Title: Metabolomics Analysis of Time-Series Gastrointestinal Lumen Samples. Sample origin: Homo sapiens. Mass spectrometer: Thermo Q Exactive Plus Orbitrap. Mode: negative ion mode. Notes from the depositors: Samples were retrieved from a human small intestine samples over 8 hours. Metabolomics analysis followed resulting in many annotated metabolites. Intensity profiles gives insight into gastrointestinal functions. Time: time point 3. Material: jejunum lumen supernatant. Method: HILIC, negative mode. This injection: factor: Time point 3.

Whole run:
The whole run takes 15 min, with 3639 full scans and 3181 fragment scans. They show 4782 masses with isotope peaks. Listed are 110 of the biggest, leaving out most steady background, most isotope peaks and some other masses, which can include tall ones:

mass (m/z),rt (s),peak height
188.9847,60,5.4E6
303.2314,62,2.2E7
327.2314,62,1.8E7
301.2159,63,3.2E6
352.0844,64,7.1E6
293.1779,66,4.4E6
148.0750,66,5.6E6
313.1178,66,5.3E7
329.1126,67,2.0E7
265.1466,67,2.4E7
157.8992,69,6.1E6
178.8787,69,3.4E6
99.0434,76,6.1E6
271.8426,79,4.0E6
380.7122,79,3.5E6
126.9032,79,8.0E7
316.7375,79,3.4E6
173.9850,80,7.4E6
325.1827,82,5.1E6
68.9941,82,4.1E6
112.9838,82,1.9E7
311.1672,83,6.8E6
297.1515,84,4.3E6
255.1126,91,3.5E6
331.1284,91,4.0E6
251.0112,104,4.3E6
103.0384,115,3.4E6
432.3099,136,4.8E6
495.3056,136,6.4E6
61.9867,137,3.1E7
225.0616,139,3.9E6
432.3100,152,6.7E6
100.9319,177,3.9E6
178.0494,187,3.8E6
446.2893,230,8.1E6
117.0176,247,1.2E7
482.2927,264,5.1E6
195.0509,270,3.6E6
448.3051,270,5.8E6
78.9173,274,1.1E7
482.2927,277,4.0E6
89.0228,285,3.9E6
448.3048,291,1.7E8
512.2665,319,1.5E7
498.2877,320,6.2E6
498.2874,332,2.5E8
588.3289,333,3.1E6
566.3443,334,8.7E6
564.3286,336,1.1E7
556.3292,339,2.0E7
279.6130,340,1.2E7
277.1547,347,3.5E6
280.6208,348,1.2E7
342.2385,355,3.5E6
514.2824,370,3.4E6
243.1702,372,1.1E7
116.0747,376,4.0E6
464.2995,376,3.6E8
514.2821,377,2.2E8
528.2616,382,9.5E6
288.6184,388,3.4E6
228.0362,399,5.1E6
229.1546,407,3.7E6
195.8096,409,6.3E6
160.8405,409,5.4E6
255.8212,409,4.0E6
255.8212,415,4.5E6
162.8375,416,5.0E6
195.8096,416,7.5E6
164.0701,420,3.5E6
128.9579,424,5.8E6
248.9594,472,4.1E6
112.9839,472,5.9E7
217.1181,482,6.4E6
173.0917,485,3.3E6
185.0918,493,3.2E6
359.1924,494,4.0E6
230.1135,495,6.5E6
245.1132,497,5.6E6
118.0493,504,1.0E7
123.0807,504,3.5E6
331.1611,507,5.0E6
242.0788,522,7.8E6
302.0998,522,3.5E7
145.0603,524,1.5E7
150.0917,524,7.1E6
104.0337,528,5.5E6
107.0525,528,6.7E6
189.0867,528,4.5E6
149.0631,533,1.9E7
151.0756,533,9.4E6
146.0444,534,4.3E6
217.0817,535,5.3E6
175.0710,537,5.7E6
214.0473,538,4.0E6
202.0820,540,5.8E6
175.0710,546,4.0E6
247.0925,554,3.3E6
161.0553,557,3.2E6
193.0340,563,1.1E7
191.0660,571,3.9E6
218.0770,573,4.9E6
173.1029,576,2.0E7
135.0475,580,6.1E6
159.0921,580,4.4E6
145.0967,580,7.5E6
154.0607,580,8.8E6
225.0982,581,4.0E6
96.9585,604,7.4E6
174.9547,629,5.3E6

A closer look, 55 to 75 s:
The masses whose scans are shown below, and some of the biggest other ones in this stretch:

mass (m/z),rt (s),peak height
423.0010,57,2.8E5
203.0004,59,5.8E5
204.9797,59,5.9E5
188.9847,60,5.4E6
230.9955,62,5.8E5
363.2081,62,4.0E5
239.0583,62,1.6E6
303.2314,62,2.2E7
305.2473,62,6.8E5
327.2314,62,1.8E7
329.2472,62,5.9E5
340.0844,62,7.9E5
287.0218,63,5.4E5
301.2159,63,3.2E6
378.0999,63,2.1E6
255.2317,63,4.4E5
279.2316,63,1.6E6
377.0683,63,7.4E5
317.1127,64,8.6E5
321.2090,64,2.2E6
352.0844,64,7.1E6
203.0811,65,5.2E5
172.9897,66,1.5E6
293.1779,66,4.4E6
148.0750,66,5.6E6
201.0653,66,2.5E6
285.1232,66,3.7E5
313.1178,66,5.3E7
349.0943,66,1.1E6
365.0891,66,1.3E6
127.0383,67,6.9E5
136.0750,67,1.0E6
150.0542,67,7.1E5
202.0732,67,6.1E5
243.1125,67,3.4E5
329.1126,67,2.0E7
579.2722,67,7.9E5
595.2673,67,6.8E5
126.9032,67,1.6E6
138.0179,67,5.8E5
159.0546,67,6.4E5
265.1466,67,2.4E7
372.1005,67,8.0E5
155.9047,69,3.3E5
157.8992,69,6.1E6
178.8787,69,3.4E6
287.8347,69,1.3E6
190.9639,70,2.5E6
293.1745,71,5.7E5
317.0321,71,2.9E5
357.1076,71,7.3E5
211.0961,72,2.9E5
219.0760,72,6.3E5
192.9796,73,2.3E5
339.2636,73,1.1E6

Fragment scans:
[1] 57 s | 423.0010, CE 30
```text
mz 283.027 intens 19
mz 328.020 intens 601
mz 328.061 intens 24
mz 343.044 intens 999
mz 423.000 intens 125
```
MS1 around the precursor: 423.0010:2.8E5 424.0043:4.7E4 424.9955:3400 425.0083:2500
Likely formula C17H12O11S ([M-H]-, ion C17H11O11S-). (p = 0.99).
Peak formulas, by exact mass:
343.044 C17H11O8- (loss of SO3)
423.000 C17H11O11S- precursor

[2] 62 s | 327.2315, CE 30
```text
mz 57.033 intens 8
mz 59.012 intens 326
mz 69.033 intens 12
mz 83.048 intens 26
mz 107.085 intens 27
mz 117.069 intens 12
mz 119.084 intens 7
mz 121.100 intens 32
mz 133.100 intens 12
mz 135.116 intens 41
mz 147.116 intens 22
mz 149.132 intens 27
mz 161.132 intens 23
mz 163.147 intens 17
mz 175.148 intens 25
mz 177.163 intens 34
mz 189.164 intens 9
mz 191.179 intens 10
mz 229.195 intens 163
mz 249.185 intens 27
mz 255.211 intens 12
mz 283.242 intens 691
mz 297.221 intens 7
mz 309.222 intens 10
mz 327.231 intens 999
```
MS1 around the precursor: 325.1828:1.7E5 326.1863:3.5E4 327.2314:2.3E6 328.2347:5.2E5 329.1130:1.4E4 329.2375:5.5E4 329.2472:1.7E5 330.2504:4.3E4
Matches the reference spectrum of FA 22:6: C22H32O2, ion [M-H]-.
Peak formulas, by exact mass:
57.033 C3H5O-
59.012 C2H3O2-
69.033 C4H5O-
83.048 C5H7O-
107.085 C8H11-
117.069 C9H9-
119.084 C9H11-
121.100 C9H13-
133.100 C10H13- (loss of C12H18O2)
135.116 C10H15- (loss of C12H16O2)
147.116 C11H15- (loss of C11H16O2)
149.132 C11H17- (loss of C11H14O2)
161.132 C12H17- (loss of C10H14O2)
163.147 C12H19- (loss of C10H12O2)
175.148 C13H19- (loss of C9H12O2)
177.163 C13H21- (loss of C9H10O2)
189.164 C14H21- (loss of C8H10O2)
191.179 C14H23- (loss of C8H8O2)
229.195 C17H25- (loss of C5H6O2)
249.185 C16H25O2- (loss of C6H6)
255.211 C19H27- (loss of C3H4O2)
283.242 C21H31- (loss of CO2)
309.222 C22H29O- (loss of H2O)
327.231 C22H31O2- precursor

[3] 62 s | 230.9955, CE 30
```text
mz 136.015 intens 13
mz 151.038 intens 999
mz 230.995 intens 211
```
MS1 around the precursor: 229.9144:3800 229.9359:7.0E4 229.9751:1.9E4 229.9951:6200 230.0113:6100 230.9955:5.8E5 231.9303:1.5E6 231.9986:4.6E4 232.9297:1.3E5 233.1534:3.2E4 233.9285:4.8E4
Likely formula C8H8O6S ([M-H]-, ion C8H7O6S-). (p = 0.98).
Structure candidates for C8H8O6S [M-H]-, most likely first:
methyl-4-hydroxybenzoate O-sulfate, COC(=O)c1ccc(OS(=O)(=O)O)cc1: 49%
Vanillin-4-sulfate, COc1cc(C=O)ccc1OS(=O)(=O)O: 4%
COC(=O)c1cccc(OS(=O)(=O)O)c1 (in silico): 3%
none of these: 44%
Peak formulas, by exact mass:
151.038 C8H7O3- (loss of SO3)
230.995 C8H7O6S- precursor

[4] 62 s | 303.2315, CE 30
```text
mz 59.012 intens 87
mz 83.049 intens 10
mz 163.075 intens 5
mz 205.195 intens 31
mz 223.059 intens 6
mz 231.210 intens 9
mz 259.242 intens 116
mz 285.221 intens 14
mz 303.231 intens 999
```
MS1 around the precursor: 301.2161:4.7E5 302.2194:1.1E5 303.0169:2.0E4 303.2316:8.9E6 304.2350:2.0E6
Lipid FA 20:4 (C20H32O2, [M-H]-), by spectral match. Double-bond position and branching are not determined. Compound class: fatty acid.
Peak formulas, by exact mass:
59.012 C2H3O2-
83.049 C5H7O-
163.075 C10H11O2- (loss of C10H20)
205.195 C15H25- (loss of C5H6O2)
231.210 C17H27- (loss of C3H4O2)
259.242 C19H31- (loss of CO2)
285.221 C20H29O- (loss of H2O)
303.231 C20H31O2- precursor

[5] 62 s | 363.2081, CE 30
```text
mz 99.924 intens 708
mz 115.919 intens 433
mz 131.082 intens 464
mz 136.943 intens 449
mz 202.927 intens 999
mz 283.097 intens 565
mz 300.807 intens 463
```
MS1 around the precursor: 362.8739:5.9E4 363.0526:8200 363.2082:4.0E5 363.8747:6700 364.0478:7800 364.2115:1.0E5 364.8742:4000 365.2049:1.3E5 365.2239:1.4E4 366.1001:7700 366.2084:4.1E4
Appears at about the same time as scan 2, and together they fit one molecule, C22H32O2, as [M-H]- there and [M+Cl]- here. So this ion is probably C22H32ClO2-.

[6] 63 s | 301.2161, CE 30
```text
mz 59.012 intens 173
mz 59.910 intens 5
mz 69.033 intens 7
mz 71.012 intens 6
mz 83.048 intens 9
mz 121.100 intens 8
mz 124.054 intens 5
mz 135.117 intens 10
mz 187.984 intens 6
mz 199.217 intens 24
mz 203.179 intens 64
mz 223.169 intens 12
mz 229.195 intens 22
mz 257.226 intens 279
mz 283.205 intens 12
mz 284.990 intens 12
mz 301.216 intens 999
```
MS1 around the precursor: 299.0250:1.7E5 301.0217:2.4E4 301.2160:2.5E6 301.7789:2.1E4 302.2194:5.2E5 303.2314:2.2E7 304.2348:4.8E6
C20H30O2, seen as [M-H]-: FA 20:5. The chain is known only by its carbons and double bonds.
Peak formulas, by exact mass:
59.012 C2H3O2-
83.048 C5H7O-
135.117 C10H15- (loss of C10H14O2)
203.179 C15H23- (loss of C5H6O2)
257.226 C19H29- (loss of CO2)
301.216 C20H29O2- precursor

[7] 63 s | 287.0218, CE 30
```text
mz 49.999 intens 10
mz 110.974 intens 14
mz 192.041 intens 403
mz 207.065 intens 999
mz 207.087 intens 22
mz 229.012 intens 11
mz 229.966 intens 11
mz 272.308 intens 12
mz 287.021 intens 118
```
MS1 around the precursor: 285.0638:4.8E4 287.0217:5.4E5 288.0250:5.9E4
Likely formula C11H12O7S ([M-H]-, ion C11H11O7S-). (p = 0.99).
Peak formulas, by exact mass:
192.041 C10H8O4-•
207.065 C11H11O4- (loss of SO3)
287.021 C11H11O7S- precursor

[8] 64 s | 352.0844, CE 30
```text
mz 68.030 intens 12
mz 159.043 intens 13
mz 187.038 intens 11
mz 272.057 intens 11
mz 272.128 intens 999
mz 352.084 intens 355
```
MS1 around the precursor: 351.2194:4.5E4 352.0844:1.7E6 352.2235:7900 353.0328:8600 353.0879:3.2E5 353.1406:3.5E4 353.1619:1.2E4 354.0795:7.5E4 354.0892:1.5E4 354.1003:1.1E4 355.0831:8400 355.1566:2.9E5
Likely formula C16H19NO6S ([M-H]-, ion C16H18NO6S-). (p = 0.97).
Peak formulas, by exact mass:
272.128 C16H18NO3- (loss of SO3)
352.084 C16H18NO6S- precursor

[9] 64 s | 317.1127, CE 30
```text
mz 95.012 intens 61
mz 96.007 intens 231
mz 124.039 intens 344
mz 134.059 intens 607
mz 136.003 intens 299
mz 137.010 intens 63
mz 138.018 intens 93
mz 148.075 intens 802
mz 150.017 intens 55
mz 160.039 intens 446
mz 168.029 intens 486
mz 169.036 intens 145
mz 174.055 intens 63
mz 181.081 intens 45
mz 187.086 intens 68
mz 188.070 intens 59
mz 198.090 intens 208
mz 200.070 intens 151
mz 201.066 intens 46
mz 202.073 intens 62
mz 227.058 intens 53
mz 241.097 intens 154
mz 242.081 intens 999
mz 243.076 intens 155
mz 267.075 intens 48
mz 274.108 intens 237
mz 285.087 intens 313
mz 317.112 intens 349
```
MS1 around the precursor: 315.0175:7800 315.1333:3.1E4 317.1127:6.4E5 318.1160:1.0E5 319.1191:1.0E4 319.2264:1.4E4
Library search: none. Candidate ion formulas, none certain: C16H17N2O5-, score 0.80. Top candidate: [M-H]- of C16H18N2O5. Assuming C16H17N2O5-: assigned ions: 285.087 C15H13N2O4-, 274.108 C15H16NO4-, 267.075 C15H11N2O3-, 243.076 C13H11N2O3-, 242.081 C14H12NO3-, 241.097 C14H13N2O2-, 201.066 C11H9N2O2-, 200.070 C12H10NO2-, 198.090 C13H12NO-, 188.070 C11H10NO2-, 187.086 C11H11N2O-, 174.055 C10H8NO2-, 168.029 C7H6NO4-, 160.039 C9H6NO2-, 148.075 C9H10NO-, 138.018 C6H4NO3-, 134.059 C8H8NO-, 124.039 C6H6NO2-, 96.007 C4H2NO2-, 95.012 C5H3O2-. Losses from the precursor: CH4O to 285.087, C2H5NO2 to 242.081.

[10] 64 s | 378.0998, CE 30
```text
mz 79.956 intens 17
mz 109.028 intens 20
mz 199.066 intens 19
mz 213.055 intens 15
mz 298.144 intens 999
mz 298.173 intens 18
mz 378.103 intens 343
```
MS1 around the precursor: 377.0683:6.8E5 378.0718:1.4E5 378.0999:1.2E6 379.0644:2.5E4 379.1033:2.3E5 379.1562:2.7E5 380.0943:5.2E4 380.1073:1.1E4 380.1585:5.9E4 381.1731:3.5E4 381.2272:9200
Likely formula C18H21NO6S ([M-H]-, ion C18H20NO6S-). (p = 0.95).
Peak formulas, by exact mass:
298.144 C18H20NO3- (loss of SO3)

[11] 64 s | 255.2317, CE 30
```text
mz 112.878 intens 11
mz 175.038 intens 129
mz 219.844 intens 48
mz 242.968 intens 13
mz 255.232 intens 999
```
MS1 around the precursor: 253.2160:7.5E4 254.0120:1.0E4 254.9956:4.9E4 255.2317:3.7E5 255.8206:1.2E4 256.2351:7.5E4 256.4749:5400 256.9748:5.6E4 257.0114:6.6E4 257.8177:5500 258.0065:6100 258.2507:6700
Best ion formula, uncertain: C16H31O2-.

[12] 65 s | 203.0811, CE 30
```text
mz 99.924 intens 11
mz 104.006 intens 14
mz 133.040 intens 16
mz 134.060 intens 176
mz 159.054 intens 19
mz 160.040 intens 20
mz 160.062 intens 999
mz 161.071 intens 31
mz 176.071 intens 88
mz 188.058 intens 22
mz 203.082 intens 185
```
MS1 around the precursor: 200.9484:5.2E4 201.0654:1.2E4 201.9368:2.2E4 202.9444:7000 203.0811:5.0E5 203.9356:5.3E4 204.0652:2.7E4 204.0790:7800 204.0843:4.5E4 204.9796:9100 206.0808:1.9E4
Composition C11H11N2O2-; not identified further. (p = 0.92).
Peak formulas, by exact mass:
134.060 C8H8NO- (loss of C3H3NO)
160.062 C9H8N2O-•
176.071 C10H10NO2- (loss of HCN)
203.082 C11H11N2O2- precursor

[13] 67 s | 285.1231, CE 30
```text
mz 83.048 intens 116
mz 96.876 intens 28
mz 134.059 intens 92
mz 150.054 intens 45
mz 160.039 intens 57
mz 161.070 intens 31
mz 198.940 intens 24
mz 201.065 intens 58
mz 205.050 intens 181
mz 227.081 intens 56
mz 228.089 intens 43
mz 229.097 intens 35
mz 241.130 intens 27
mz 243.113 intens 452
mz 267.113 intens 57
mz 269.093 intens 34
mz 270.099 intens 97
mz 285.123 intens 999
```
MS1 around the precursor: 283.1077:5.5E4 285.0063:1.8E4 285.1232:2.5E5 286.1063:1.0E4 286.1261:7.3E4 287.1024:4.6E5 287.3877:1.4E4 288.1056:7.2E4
Composition C16H17N2O3-; not identified further. (p = 0.95).
Peak formulas, by exact mass:
83.048 C5H7O-
134.059 C8H8NO- (loss of C8H9NO2)
150.054 C8H8NO2- (loss of C8H9NO)
160.039 C9H6NO2- (loss of C7H11NO)
161.070 C9H9N2O- (loss of C7H8O2)
201.065 C11H9N2O2- (loss of C5H8O)
227.081 C13H11N2O2- (loss of C3H6O)
229.097 C13H13N2O2- (loss of C3H4O)
243.113 C14H15N2O2- (loss of C2H2O)
267.113 C16H15N2O2- (loss of H2O)
270.099 C15H14N2O3-•
285.123 C16H17N2O3- precursor

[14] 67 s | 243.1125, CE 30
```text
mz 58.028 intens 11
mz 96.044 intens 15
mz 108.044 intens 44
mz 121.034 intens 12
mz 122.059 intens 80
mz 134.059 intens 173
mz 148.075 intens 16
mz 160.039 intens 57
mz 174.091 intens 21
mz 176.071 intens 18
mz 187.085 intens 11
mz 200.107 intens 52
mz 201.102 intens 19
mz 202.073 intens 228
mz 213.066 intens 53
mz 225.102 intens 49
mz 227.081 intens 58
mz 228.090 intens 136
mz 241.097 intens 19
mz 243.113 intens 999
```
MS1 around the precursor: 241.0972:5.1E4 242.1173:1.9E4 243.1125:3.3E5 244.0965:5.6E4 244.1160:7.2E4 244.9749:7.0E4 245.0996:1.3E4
Appears at about the same time as scan 13, which has this ion among its fragments, so it may be a piece broken off in the ion source. Without that clue: Likely formula C14H16N2O2 ([M-H]-, ion C14H15N2O2-). (p = 0.98).
Peak formulas, by exact mass:
58.028 C2H4NO- (loss of C12H11NO)
96.044 C5H6NO- (loss of C9H9NO)
108.044 C6H6NO- (loss of C8H9NO)
122.059 C7H8NO- (loss of C7H7NO)
134.059 C8H8NO- (loss of C6H7NO)
148.075 C9H10NO- (loss of C5H5NO)
160.039 C9H6NO2- (loss of C5H9N)
174.091 C11H12NO- (loss of C3H3NO)
176.071 C10H10NO2- (loss of C4H5N)
187.085 C11H11N2O- (loss of C3H4O)
200.107 C13H14NO- (loss of HNCO)
201.102 C12H13N2O- (loss of C2H2O)
202.073 C11H10N2O2-•
213.066 C12H9N2O2- (loss of C2H6)
225.102 C14H13N2O- (loss of H2O)
227.081 C13H11N2O2- (loss of CH4)
243.113 C14H15N2O2- precursor

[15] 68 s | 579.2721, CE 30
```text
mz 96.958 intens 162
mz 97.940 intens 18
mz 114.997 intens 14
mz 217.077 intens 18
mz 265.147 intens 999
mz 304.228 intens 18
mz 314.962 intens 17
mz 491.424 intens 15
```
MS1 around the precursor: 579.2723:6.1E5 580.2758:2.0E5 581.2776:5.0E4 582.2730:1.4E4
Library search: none. Candidate ion formulas, none certain: C29H43N2O8S-, score 0.16.

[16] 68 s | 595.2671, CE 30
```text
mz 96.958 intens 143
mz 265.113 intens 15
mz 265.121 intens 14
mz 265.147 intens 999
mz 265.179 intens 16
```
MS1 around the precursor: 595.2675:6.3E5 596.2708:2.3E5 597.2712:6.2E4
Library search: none. Candidate ion formulas, none certain: C29H43N2O9S-, score 0.09.

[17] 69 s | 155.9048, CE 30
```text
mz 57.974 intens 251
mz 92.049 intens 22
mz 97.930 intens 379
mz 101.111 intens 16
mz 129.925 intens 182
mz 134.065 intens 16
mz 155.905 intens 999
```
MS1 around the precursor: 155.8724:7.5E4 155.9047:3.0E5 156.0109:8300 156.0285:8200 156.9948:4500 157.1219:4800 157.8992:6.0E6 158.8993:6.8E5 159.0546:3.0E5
Reads as inorganic or metal-containing ion. (p = 0.80)

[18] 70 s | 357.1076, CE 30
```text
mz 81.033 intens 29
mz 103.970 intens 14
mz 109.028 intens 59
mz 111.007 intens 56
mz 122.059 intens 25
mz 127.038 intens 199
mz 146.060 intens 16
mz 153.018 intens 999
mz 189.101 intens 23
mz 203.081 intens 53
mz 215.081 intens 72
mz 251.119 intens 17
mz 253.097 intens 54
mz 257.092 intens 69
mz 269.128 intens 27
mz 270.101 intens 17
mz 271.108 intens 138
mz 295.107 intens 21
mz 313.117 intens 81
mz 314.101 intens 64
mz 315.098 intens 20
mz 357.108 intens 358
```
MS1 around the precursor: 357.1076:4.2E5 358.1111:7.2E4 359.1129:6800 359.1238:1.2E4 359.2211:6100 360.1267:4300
Likely formula C14H16N2O2 ([M+CF3COO]-, ion C16H16F3N2O4-). This ion alone may not settle the call. (p = 0.75).
Peak formulas, by exact mass:
109.028 C6H5O2-
111.007 C5H3O3-
127.038 C6H7O3-
153.018 C7H5O4-
271.108 C12H16FN2O4- (loss of C4F2)

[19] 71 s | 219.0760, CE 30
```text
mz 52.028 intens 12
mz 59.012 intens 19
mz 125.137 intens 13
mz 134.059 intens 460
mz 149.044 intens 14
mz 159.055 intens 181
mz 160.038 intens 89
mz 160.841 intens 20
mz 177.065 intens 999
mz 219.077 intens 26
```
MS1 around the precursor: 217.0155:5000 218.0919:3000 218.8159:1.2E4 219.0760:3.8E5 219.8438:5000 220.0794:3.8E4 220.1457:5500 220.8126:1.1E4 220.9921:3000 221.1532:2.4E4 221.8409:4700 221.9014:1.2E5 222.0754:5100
Best ion formula, uncertain: C11H11N2O3-. (p = 0.74).
Peak formulas, by exact mass:
134.059 C8H8NO- (loss of C3H3NO2)
159.055 C9H7N2O- (loss of C2H4O2)
160.038 C9H6NO2- (loss of C2H5NO)
177.065 C9H9N2O2- (loss of C2H2O)
219.077 C11H11N2O3- precursor

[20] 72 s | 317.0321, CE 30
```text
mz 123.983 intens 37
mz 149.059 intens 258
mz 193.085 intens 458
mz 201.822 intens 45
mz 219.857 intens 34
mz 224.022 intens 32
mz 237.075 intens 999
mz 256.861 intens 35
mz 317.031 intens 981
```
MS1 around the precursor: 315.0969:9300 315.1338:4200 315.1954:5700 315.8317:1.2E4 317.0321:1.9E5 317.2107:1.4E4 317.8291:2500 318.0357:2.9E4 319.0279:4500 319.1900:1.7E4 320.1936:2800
Likely formula C12H14O8S ([M-H]-, ion C12H13O8S-). (p = 0.99).
Peak formulas, by exact mass:
149.059 C9H9O2- (loss of C3H4O6S)
193.085 C11H13O3- (loss of CO5S)
237.075 C12H13O5- (loss of SO3)
317.031 C12H13O8S- precursor

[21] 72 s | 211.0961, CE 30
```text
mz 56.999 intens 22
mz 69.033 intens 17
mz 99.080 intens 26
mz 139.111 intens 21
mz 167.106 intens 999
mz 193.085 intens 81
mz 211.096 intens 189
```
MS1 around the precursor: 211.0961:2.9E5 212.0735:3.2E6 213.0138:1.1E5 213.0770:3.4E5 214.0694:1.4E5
Best ion formula, uncertain: C11H15O4-. (p = 0.63).
Structure candidates for C11H16O4 [M-H]-, most likely first:
Methylenolactocin, C=C1C(=O)OC(CCCCC)C1C(=O)O: 16%
4-pentyl-3,3a,4,6a-tetrahydrofuro[2,3-c]furan-2,6-dione, CCCCCC1OC(=O)C2OC(=O)CC12: 7%
none of these: 77%
Peak formulas, by exact mass:
167.106 C10H15O2- (loss of CO2)
193.085 C11H13O3- (loss of H2O)
211.096 C11H15O4- precursor

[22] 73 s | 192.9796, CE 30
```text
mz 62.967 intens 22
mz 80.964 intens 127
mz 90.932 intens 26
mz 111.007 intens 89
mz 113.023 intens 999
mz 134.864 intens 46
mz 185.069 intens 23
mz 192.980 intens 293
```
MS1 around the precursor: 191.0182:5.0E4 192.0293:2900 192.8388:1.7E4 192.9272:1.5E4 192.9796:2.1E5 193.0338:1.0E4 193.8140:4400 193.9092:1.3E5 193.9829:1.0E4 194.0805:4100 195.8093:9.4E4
Best ion formula, uncertain: C5H5O6S-. (p = 0.64).
Peak formulas, by exact mass:
80.964 HO3S- (loss of C5H4O3)
111.007 C5H3O3- (loss of H2O3S)
113.023 C5H5O3- (loss of SO3)
192.980 C5H5O6S- precursor

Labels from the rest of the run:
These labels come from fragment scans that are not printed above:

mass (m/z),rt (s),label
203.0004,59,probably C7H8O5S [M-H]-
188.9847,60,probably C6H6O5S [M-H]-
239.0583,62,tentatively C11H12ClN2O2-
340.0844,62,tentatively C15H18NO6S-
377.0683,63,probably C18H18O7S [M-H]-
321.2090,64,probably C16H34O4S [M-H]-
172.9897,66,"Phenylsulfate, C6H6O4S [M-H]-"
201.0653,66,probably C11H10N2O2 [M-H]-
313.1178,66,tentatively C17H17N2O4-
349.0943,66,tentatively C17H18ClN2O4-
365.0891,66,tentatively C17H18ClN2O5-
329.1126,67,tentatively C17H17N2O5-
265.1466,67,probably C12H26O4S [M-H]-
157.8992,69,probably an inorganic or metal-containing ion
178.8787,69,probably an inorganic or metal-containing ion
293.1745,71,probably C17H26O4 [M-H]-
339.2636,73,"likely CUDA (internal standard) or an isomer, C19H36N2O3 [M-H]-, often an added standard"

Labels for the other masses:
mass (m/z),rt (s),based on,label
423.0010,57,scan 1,probably C17H12O11S [M-H]-
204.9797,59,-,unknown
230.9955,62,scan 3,probably C8H8O6S [M-H]-
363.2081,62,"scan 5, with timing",probably [M+Cl]- of the molecule that gives 327.2314 (putatively FA 22:6)
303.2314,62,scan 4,"putatively FA 20:4, C20H32O2 [M-H]-"
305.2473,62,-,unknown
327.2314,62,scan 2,"putatively FA 22:6, C22H32O2 [M-H]-"
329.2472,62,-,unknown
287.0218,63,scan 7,probably C11H12O7S [M-H]-
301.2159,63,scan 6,"putatively FA 20:5, C20H30O2 [M-H]-"
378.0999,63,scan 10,probably C18H21NO6S [M-H]-
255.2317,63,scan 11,tentatively C16H31O2-
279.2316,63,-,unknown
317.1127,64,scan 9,unknown
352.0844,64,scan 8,probably C16H19NO6S [M-H]-
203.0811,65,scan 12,C11H11N2O2-
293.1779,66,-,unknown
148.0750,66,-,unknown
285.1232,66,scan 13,C16H17N2O3-
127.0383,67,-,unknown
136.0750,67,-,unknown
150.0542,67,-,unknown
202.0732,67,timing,probably an in-source fragment of the molecule that gives 243.1125 (C14H16N2O2)
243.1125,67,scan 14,probably C14H16N2O2 [M-H]-
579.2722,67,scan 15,unknown
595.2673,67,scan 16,unknown
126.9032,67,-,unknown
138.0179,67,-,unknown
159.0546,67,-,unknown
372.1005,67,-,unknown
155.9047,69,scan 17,probably an inorganic or metal-containing ion
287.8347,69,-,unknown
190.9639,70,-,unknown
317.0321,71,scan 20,probably C12H14O8S [M-H]-
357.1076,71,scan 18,probably C14H16N2O2 [M+CF3COO]-
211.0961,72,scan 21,tentatively C11H15O4-
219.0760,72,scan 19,tentatively C11H11N2O3-
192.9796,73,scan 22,tentatively C5H5O6S-

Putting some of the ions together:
- At 62 s, 2 masses probably come from one molecule, putatively FA 22:6 (C22H32O2): 327.2314 [M-H]- and 363.2081 [M+Cl]-.
- At 67 s, 2 masses probably come from one molecule, C14H16N2O2: 243.1125 [M-H]- and 202.0732 fragment.